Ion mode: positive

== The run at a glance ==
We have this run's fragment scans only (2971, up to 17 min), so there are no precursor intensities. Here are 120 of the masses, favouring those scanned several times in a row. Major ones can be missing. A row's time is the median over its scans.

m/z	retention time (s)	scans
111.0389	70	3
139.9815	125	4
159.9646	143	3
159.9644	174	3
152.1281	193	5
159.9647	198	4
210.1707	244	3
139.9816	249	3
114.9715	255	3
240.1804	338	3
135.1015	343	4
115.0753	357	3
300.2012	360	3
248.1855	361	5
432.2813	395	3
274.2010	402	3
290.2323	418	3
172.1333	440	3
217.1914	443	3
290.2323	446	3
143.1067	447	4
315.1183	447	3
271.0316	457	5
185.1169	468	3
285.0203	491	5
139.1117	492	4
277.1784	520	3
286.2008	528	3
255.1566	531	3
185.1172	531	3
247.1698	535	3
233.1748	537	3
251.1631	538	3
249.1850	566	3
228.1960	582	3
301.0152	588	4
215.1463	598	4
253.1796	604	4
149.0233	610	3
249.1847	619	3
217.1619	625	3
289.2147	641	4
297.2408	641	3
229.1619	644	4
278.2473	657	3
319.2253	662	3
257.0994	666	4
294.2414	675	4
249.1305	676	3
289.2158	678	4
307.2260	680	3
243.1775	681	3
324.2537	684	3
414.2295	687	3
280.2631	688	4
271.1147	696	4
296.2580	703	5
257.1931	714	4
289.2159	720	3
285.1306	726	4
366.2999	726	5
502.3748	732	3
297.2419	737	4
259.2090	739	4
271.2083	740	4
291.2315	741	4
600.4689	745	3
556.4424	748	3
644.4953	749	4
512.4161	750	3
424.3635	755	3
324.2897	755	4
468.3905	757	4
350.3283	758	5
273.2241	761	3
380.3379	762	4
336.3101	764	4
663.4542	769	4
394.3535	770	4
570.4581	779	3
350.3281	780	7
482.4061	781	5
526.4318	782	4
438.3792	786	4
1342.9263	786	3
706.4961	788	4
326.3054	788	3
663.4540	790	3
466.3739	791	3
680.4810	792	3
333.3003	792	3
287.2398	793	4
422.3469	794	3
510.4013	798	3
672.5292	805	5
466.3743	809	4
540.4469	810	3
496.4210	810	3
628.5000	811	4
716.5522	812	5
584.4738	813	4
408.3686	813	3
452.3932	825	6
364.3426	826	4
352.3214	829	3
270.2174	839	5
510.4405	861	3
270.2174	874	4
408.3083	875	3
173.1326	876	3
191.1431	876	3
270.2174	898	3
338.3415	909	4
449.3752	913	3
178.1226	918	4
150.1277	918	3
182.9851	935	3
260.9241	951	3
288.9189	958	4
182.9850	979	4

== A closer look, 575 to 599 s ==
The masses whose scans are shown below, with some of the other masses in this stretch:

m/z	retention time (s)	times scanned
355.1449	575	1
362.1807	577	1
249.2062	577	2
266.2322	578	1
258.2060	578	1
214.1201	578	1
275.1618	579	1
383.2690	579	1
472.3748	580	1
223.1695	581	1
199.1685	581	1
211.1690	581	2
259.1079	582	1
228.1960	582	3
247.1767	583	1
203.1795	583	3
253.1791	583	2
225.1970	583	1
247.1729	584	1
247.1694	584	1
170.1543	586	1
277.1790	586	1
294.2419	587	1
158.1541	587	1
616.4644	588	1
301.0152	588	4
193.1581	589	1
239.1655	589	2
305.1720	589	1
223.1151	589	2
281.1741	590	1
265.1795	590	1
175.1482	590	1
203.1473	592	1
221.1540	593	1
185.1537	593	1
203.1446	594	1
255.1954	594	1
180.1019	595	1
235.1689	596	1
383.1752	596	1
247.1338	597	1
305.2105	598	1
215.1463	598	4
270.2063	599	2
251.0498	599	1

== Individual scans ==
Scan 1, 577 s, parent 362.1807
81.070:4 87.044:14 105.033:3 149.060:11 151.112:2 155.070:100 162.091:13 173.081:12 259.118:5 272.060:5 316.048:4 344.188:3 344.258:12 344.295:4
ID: [M+NH4]+ of C16H24O8; best candidate, uncertain: CC1CC(=O)OC(C)CC(=O)OC(C)CC(=O)OC(C)CC(=O)O1.
Candidates for C16H24O8 [M+NH4]+, with the chance of each:
- CC1CC(=O)OC(C)CC(=O)OC(C)CC(=O)OC(C)CC(=O)O1: 0.53
- something else: 0.47
Peaks:
- 81.070 C6H9+
- 87.044 C4H7O2+
- 149.060 C9H9O2+
- 155.070 C8H11O3+
- 162.091 C10H12NO+
- 173.081 C8H13O4+
- 259.118 C12H19O6+

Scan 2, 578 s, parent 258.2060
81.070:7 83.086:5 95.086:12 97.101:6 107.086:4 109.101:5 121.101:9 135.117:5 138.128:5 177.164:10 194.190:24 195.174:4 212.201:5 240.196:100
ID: C14H28NO3+; most likely C14H27NO3 as [M+H]+. No structure assigned. Likely class: Fatty Acyls.
Candidates for C14H27NO3 [M+H]+, with the chance of each:
- 14-amino-14-oxotetradecanoic acid, NC(=O)CCCCCCCCCCCCC(=O)O (in silico): 0.12
- 14-amino-7-oxotetradecanoic acid, NCCCCCCCC(=O)CCCCCC(=O)O: 0.06
- something else: 0.82
Peaks:
- 81.070 C6H9+
- 83.086 C6H11+
- 95.086 C7H11+
- 97.101 C7H13+
- 107.086 C8H11+
- 109.101 C8H13+
- 121.101 C9H13+
- 135.117 C10H15+
- 138.128 C9H16N+
- 177.164 C13H21+
- 194.190 C13H24N+ loss of CH2O2 + H2O
- 195.174 C13H23O+ loss of CH5NO2
- 212.201 C13H26NO+ loss of CH2O2
- 240.196 C14H26NO2+ loss of H2O

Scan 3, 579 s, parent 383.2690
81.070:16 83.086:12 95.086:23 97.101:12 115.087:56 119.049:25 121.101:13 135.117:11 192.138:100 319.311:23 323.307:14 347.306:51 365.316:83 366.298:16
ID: Possibly a dimer of the ion at 192.138. By mass alone: 135.117 C10H15+, 121.101 C9H13+, 115.087 C5H11N2O+, 97.101 C7H13+, 95.086 C7H11+, 83.086 C6H11+, 81.070 C6H9+.

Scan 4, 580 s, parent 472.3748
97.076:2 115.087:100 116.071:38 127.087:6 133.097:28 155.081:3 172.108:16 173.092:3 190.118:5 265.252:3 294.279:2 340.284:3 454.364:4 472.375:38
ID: C25H50N3O5+; most likely C25H49N3O5 as [M+H]+. No structure assigned. Likely class: Polypeptides.
Candidates for C25H49N3O5 [M+H]+, with the chance of each:
- CCCCCCCCCCCCCCCC(O)CC(=O)NCC(=O)NC(CCCN)C(=O)O (in silico): 0.17
- something else: 0.83
Peaks:
- 115.087 C5H11N2O+
- 116.071 C5H10NO2+
- 127.087 C6H11N2O+
- 133.097 C5H13N2O2+
- 172.108 C7H14N3O2+
- 190.118 C7H16N3O3+
- 454.364 C25H48N3O4+ loss of H2O
- 472.375 C25H50N3O5+ precursor

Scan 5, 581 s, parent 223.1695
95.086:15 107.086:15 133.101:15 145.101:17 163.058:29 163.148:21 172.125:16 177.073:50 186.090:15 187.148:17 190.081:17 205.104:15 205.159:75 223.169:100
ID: C14H23O2+; most likely C14H22O2 as [M+H]+. No structure assigned.
Peaks:
- 95.086 C7H11+
- 107.086 C8H11+
- 133.101 C10H13+ loss of C4H10O2
- 145.101 C11H13+
- 163.148 C12H19+ loss of C2H4O2
- 172.125 C13H16+•
- 187.148 C14H19+ loss of 2 H2O
- 205.159 C14H21O+ loss of H2O
- 223.169 C14H23O2+ precursor

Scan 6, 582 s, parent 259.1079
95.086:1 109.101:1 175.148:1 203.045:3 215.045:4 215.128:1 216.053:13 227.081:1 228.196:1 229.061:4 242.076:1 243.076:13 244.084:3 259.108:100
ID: Best ion formula, uncertain: C14H15N2O3+.
Peaks:
- 95.086 C7H11+
- 203.045 C10H7N2O3+ loss of C4H8
- 215.045 C11H7N2O3+ loss of C3H8
- 216.053 C11H8N2O3+•
- 227.081 C13H11N2O2+ loss of CH4O
- 229.061 C12H9N2O3+ loss of C2H6
- 243.076 C13H11N2O3+ loss of CH4
- 244.084 C13H12N2O3+•
- 259.108 C14H15N2O3+ precursor

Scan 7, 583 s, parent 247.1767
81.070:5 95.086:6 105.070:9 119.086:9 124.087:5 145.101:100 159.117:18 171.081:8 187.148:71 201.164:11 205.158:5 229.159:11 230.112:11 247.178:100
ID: Best ion formula, uncertain: C13H24N2NaO+. Another ion of the same compound would help confirm this.
Peaks:
- 81.070 C6H9+
- 95.086 C7H11+
- 105.070 C8H9+
- 119.086 C9H11+
- 145.101 C11H13+
- 159.117 C12H15+
- 247.178 C13H24N2NaO+ precursor

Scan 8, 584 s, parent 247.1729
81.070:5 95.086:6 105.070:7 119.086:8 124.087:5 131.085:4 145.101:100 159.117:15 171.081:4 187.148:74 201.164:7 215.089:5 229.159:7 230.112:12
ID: Not annotated.

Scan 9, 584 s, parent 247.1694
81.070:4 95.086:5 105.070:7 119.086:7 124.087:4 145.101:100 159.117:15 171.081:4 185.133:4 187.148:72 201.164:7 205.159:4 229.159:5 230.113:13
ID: Composition C16H23O2+; not identified further.
Peaks:
- 81.070 C6H9+
- 95.086 C7H11+
- 105.070 C8H9+
- 119.086 C9H11+
- 145.101 C11H13+
- 159.117 C12H15+ loss of C4H8O2
- 187.148 C14H19+ loss of C2H4O2
- 201.164 C15H21+ loss of CH2O2
- 229.159 C16H21O+ loss of H2O

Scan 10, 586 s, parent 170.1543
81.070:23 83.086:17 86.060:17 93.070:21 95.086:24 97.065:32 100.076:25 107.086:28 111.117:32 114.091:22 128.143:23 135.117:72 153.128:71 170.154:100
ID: Composition C10H20NO+; not identified further.
Peaks:
- 81.070 C6H9+ loss of C4H11NO
- 83.086 C6H11+ loss of C4H9NO
- 86.060 C4H8NO+ loss of C6H12
- 93.070 C7H9+
- 95.086 C7H11+ loss of C3H9NO
- 97.065 C6H9O+ loss of C4H11N
- 100.076 C5H10NO+ loss of C5H10
- 107.086 C8H11+
- 111.117 C8H15+ loss of C2H5NO
- 114.091 C6H12NO+ loss of C4H8
- 128.143 C8H18N+ loss of C2H2O
- 135.117 C10H15+ loss of H2O + NH3
- 153.128 C10H17O+ loss of NH3
- 170.154 C10H20NO+ precursor

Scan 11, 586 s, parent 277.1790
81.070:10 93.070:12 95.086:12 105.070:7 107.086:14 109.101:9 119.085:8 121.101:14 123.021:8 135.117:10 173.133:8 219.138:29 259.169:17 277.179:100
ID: Composition C17H25O3+; not identified further.
Peaks:
- 81.070 C6H9+
- 93.070 C7H9+
- 95.086 C7H11+
- 105.070 C8H9+
- 107.086 C8H11+
- 109.101 C8H13+
- 119.085 C9H11+
- 121.101 C9H13+
- 135.117 C10H15+
- 173.133 C13H17+
- 219.138 C14H19O2+ loss of C3H6O
- 259.169 C17H23O2+ loss of H2O
- 277.179 C17H25O3+ precursor

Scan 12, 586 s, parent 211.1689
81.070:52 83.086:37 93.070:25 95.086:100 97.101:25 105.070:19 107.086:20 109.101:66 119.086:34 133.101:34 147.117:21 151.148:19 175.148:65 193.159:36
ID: Composition C13H23O2+; not identified further.
Peaks:
- 81.070 C6H9+
- 83.086 C6H11+
- 93.070 C7H9+
- 95.086 C7H11+
- 97.101 C7H13+
- 105.070 C8H9+
- 107.086 C8H11+
- 109.101 C8H13+
- 133.101 C10H13+
- 147.117 C11H15+
- 151.148 C11H19+ loss of C2H4O2
- 175.148 C13H19+ loss of 2 H2O
- 193.159 C13H21O+ loss of H2O

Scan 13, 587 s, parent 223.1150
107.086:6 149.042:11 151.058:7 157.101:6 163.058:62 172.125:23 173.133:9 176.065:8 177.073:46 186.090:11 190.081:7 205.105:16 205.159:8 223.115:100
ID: Composition C13H19OS+; not identified further.
Peaks:
- 107.086 C8H11+
- 149.042 C9H9S+ loss of C4H10O
- 151.058 C9H11S+ loss of C4H8O
- 157.101 C12H13+
- 163.058 C10H11S+ loss of C3H8O
- 172.125 C13H16+•
- 173.133 C13H17+ loss of H2OS
- 176.065 C11H12S+•
- 177.073 C11H13S+ loss of C2H6O
- 190.081 C12H14S+•
- 205.105 C13H17S+ loss of H2O
- 223.115 C13H19OS+ precursor

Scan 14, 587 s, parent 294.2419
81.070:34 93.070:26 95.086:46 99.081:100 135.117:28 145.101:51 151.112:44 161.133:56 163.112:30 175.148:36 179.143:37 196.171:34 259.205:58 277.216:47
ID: Composition C18H32NO2+; not identified further.
Peaks:
- 81.070 C6H9+
- 93.070 C7H9+
- 95.086 C7H11+
- 99.081 C6H11O+
- 135.117 C10H15+
- 145.101 C11H13+
- 151.112 C10H15O+
- 161.133 C12H17+
- 163.112 C11H15O+
- 175.148 C13H19+
- 179.143 C12H19O+
- 196.171 C12H22NO+ loss of C6H10O
- 259.205 C18H27O+ loss of H2O + NH3
- 277.216 C18H29O2+ loss of NH3

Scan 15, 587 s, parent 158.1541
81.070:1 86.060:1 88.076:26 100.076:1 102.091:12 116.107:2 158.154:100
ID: C9H20NO+; most likely C9H19NO as [M+H]+. No structure assigned.
Peaks:
- 88.076 C4H10NO+ loss of C5H10
- 100.076 C5H10NO+ loss of C4H10
- 102.091 C5H12NO+ loss of C4H8
- 116.107 C6H14NO+ loss of C3H6
- 158.154 C9H20NO+ precursor

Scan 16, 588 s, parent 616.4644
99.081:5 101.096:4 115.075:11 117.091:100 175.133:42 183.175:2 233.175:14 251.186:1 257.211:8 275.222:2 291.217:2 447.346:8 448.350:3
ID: PPG (10), CC(O)COC(C)COC(C)COC(C)COC(C)COC(C)COC(C)COC(C)COC(C)COC(C)CO or a close isomer (C30H62O11, [M+NH4]+). Likely class: Organooxygen compounds.
Candidates for C30H62O11 [M+NH4]+, with the chance of each:
- PPG (10), CC(O)COC(C)COC(C)COC(C)COC(C)COC(C)COC(C)COC(C)COC(C)COC(C)CO: 0.47
- CC(O)COC(C)COC(C)COC(C)COC(C)COCC(C)OCC(C)OCC(C)OCC(C)OCC(C)O: 0.10
- something else: 0.43
Peaks:
- 99.081 C6H11O+
- 101.096 C6H13O+
- 115.075 C6H11O2+
- 117.091 C6H13O2+
- 175.133 C9H19O3+
- 233.175 C12H25O4+
- 257.211 C15H29O3+

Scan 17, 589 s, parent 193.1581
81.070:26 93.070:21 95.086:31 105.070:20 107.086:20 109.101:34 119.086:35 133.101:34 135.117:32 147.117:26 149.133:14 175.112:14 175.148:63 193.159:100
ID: Composition C13H21O+; not identified further. May be an in-source fragment.
Peaks:
- 81.070 C6H9+
- 93.070 C7H9+
- 95.086 C7H11+ loss of C6H10O
- 105.070 C8H9+ loss of C5H12O
- 107.086 C8H11+ loss of C5H10O
- 109.101 C8H13+ loss of C5H8O
- 119.086 C9H11+ loss of C4H10O
- 133.101 C10H13+ loss of C3H8O
- 135.117 C10H15+ loss of C3H6O
- 147.117 C11H15+ loss of C2H6O
- 149.133 C11H17+ loss of C2H4O
- 175.148 C13H19+ loss of H2O
- 193.159 C13H21O+ precursor

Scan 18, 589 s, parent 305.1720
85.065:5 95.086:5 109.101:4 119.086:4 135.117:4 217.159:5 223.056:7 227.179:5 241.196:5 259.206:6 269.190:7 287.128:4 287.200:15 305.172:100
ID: C16H26NaO4+; most likely C16H26O4 as [M+Na]+. No structure assigned.
Peaks:
- 85.065 C5H9O+
- 95.086 C7H11+
- 109.101 C8H13+
- 119.086 C9H11+
- 135.117 C10H15+
- 217.159 C15H21O+
- 305.172 C16H26NaO4+ precursor

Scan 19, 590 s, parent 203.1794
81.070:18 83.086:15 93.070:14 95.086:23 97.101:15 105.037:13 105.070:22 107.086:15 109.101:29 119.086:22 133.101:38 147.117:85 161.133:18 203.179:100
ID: Composition C15H23+; not identified further.
Peaks:
- 81.070 C6H9+
- 83.086 C6H11+
- 93.070 C7H9+
- 95.086 C7H11+
- 97.101 C7H13+
- 105.070 C8H9+ loss of C7H14
- 107.086 C8H11+ loss of C7H12
- 109.101 C8H13+ loss of C7H10
- 119.086 C9H11+ loss of C6H12
- 133.101 C10H13+ loss of C5H10
- 147.117 C11H15+ loss of C4H8
- 161.133 C12H17+ loss of C3H6
- 203.179 C15H23+ precursor

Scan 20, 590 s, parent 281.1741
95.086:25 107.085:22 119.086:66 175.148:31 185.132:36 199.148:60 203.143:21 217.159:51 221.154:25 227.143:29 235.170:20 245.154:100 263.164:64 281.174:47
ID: C16H25O4+; most likely C16H24O4 as [M+H]+. No structure assigned.
Candidates for C16H24O4 [M+H]+, with the chance of each:
- CC1CCCC=CC2CC(O)CC2C(O)C=CC(=O)O1: 0.26
- CC1CCC2C(C)C(=O)OC3CC4(C)CCC1C32OO4: 0.08
- CC1CCC2C(C)C(=O)CC3OC4(C)CCC1C32OO4: 0.05
- CC1CCC2C(C)C(=O)CC3OC4(C)OC32C1CC4O: 0.04
- something else: 0.57
Peaks:
- 95.086 C7H11+
- 107.085 C8H11+
- 119.086 C9H11+
- 175.148 C13H19+
- 185.132 C14H17+
- 199.148 C15H19+
- 203.143 C14H19O+ loss of C2H6O3
- 217.159 C15H21O+ loss of CH2O2 + H2O
- 221.154 C14H21O2+ loss of C2H4O2
- 227.143 C16H19O+ loss of 3 H2O
- 235.170 C15H23O2+ loss of CH2O2
- 245.154 C16H21O2+ loss of 2 H2O
- 263.164 C16H23O3+ loss of H2O
- 281.174 C16H25O4+ precursor

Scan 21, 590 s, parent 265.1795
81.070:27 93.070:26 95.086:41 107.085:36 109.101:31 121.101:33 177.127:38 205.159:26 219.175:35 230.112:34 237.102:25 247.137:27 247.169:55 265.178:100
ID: Composition C16H25O3+; not identified further.
Peaks:
- 81.070 C6H9+
- 93.070 C7H9+
- 95.086 C7H11+
- 107.085 C8H11+
- 109.101 C8H13+
- 121.101 C9H13+
- 177.127 C12H17O+ loss of C4H8O2
- 205.159 C14H21O+ loss of C2H4O2
- 219.175 C15H23O+ loss of CH2O2
- 247.169 C16H23O2+ loss of H2O
- 265.178 C16H25O3+ precursor

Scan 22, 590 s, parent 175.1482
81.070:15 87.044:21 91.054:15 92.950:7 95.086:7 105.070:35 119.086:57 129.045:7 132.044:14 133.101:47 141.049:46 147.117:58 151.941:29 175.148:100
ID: Composition C13H19+; not identified further.
Peaks:
- 81.070 C6H9+ loss of C7H10
- 91.054 C7H7+ loss of C6H12
- 95.086 C7H11+ loss of C6H8
- 105.070 C8H9+ loss of C5H10
- 119.086 C9H11+ loss of C4H8
- 133.101 C10H13+ loss of C3H6
- 147.117 C11H15+ loss of C2H4
- 175.148 C13H19+ precursor

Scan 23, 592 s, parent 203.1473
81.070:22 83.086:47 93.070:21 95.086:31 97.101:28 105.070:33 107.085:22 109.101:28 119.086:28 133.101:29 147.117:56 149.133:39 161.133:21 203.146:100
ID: Best ion formula, uncertain: C11H23OS+. A better scan would help confirm this.
Peaks:
- 81.070 C6H9+
- 83.086 C6H11+
- 93.070 C7H9+
- 95.086 C7H11+
- 97.101 C7H13+
- 107.085 C8H11+
- 109.101 C8H13+
- 149.133 C11H17+
- 203.146 C11H23OS+ precursor

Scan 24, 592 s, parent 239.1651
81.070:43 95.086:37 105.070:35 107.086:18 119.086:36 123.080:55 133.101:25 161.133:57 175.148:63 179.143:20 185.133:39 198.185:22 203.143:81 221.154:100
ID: Composition C14H23O3+; not identified further.
Peaks:
- 81.070 C6H9+
- 95.086 C7H11+
- 105.070 C8H9+
- 107.086 C8H11+
- 119.086 C9H11+
- 123.080 C8H11O+
- 133.101 C10H13+
- 161.133 C12H17+ loss of C2H6O3
- 175.148 C13H19+ loss of CH2O2 + H2O
- 179.143 C12H19O+ loss of C2H4O2
- 185.133 C14H17+ loss of 3 H2O
- 203.143 C14H19O+ loss of 2 H2O
- 221.154 C14H21O2+ loss of H2O

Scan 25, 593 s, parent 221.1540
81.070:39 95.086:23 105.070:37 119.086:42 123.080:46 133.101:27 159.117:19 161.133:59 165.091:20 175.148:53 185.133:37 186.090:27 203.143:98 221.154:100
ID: Composition C14H21O2+; not identified further.
Peaks:
- 81.070 C6H9+
- 95.086 C7H11+
- 105.070 C8H9+
- 119.086 C9H11+
- 123.080 C8H11O+ loss of C6H10O
- 133.101 C10H13+ loss of C4H8O2
- 159.117 C12H15+ loss of C2H6O2
- 161.133 C12H17+ loss of C2H4O2
- 165.091 C10H13O2+ loss of C4H8
- 175.148 C13H19+ loss of CH2O2
- 185.133 C14H17+ loss of 2 H2O
- 203.143 C14H19O+ loss of H2O
- 221.154 C14H21O2+ precursor

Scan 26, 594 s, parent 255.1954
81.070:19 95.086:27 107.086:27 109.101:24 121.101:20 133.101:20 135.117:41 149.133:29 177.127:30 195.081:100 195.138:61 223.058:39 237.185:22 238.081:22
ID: Composition C15H27O3+; not identified further.
Peaks:
- 81.070 C6H9+
- 95.086 C7H11+
- 107.086 C8H11+
- 109.101 C8H13+
- 121.101 C9H13+
- 133.101 C10H13+
- 135.117 C10H15+
- 149.133 C11H17+
- 177.127 C12H17O+
- 195.138 C12H19O2+ loss of C3H8O
- 237.185 C15H25O2+ loss of H2O

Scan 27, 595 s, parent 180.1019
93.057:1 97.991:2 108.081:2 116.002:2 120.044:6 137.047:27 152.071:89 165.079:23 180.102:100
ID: C10H14NO2+; most likely C10H13NO2 as [M+H]+. No structure assigned. Likely class: Benzene and substituted derivatives.
Candidates for C10H13NO2 [M+H]+, with the chance of each:
- ethyl 4-(methylamino)benzoate, CCOC(=O)c1ccc(NC)cc1: 0.46
- something else: 0.54
Peaks:
- 120.044 C7H6NO+ loss of C3H8O
- 137.047 C7H7NO2+•
- 152.071 C8H10NO2+ loss of C2H4
- 165.079 C9H11NO2+•
- 180.102 C10H14NO2+ precursor

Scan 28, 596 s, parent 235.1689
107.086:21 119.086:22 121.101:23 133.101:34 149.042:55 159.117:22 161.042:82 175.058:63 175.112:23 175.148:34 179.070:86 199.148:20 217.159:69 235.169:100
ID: Composition C15H23O2+; not identified further.
Peaks:
- 107.086 C8H11+
- 119.086 C9H11+
- 121.101 C9H13+
- 133.101 C10H13+
- 159.117 C12H15+ loss of C3H8O2
- 175.112 C12H15O+ loss of C3H8O
- 175.148 C13H19+ loss of C2H4O2
- 199.148 C15H19+ loss of 2 H2O
- 217.159 C15H21O+ loss of H2O
- 235.169 C15H23O2+ precursor

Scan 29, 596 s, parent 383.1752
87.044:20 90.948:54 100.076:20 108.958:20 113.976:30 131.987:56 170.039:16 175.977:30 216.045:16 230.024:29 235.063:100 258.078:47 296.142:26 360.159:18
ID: Likely iron adduct ion: FeC16H31N4O3+.

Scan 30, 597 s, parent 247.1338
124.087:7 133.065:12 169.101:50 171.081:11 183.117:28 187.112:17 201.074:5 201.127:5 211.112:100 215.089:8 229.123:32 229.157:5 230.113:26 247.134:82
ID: Composition C15H19O3+; not identified further.
Peaks:
- 133.065 C9H9O+
- 169.101 C13H13+ loss of C2H6O3
- 171.081 C12H11O+ loss of C3H8O2
- 183.117 C14H15+ loss of CH2O2 + H2O
- 187.112 C13H15O+ loss of C2H4O2
- 201.127 C14H17O+ loss of CH2O2
- 211.112 C15H15O+ loss of 2 H2O
- 229.123 C15H17O2+ loss of H2O
- 247.134 C15H19O3+ precursor

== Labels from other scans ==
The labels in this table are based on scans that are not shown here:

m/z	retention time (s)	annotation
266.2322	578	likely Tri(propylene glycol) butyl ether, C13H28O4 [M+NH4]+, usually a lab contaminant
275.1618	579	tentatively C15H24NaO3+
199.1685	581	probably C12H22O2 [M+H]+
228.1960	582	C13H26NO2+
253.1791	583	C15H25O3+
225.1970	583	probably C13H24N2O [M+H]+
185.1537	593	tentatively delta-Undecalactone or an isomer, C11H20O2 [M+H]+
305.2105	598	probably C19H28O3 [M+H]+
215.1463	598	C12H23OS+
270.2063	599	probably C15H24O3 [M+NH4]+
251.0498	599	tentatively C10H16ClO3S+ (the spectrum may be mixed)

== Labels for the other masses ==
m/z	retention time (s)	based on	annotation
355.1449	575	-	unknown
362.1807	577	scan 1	tentatively CC1CC(=O)OC(C)CC(=O)OC(C)CC(=O)OC(C)CC(=O)O1, C16H24O8 [M+NH4]+
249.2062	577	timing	probably [M+H]+ of the molecule that gives 266.2322 (likely Tri(propylene glycol) butyl ether), usually a lab contaminant
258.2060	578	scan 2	probably C14H27NO3 [M+H]+
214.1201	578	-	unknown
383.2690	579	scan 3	unknown
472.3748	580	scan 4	probably C25H49N3O5 [M+H]+
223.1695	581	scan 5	probably C14H22O2 [M+H]+
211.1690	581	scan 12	C13H23O2+
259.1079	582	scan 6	tentatively C14H15N2O3+
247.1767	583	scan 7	tentatively C13H24N2NaO+
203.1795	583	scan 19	C15H23+
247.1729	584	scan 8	unknown
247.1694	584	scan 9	C16H23O2+
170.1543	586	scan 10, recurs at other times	C10H20NO+ (perhaps background, or a peak's tail)
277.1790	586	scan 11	C17H25O3+
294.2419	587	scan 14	C18H32NO2+
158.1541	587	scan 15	probably C9H19NO [M+H]+
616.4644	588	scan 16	PPG (10) or an isomer, C30H62O11 [M+NH4]+, usually a lab contaminant
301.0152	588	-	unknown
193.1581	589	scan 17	C13H21O+
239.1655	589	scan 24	C14H23O3+
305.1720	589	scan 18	probably C16H26O4 [M+Na]+
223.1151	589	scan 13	C13H19OS+
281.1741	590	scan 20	probably C16H24O4 [M+H]+
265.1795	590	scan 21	C16H25O3+
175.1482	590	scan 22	C13H19+
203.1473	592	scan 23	tentatively C11H23OS+
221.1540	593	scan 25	C14H21O2+
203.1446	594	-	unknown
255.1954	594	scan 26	C15H27O3+
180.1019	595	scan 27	probably C10H13NO2 [M+H]+
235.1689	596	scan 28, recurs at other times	C15H23O2+ (perhaps background, or a peak's tail)
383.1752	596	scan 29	probably an iron adduct ion
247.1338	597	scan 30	C15H19O3+

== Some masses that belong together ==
- At 578 s, 2 masses probably come from one molecule, likely Tri(propylene glycol) butyl ether (C13H28O4), usually a lab contaminant: 266.2322 [M+NH4]+ and 249.2062 [M+H]+.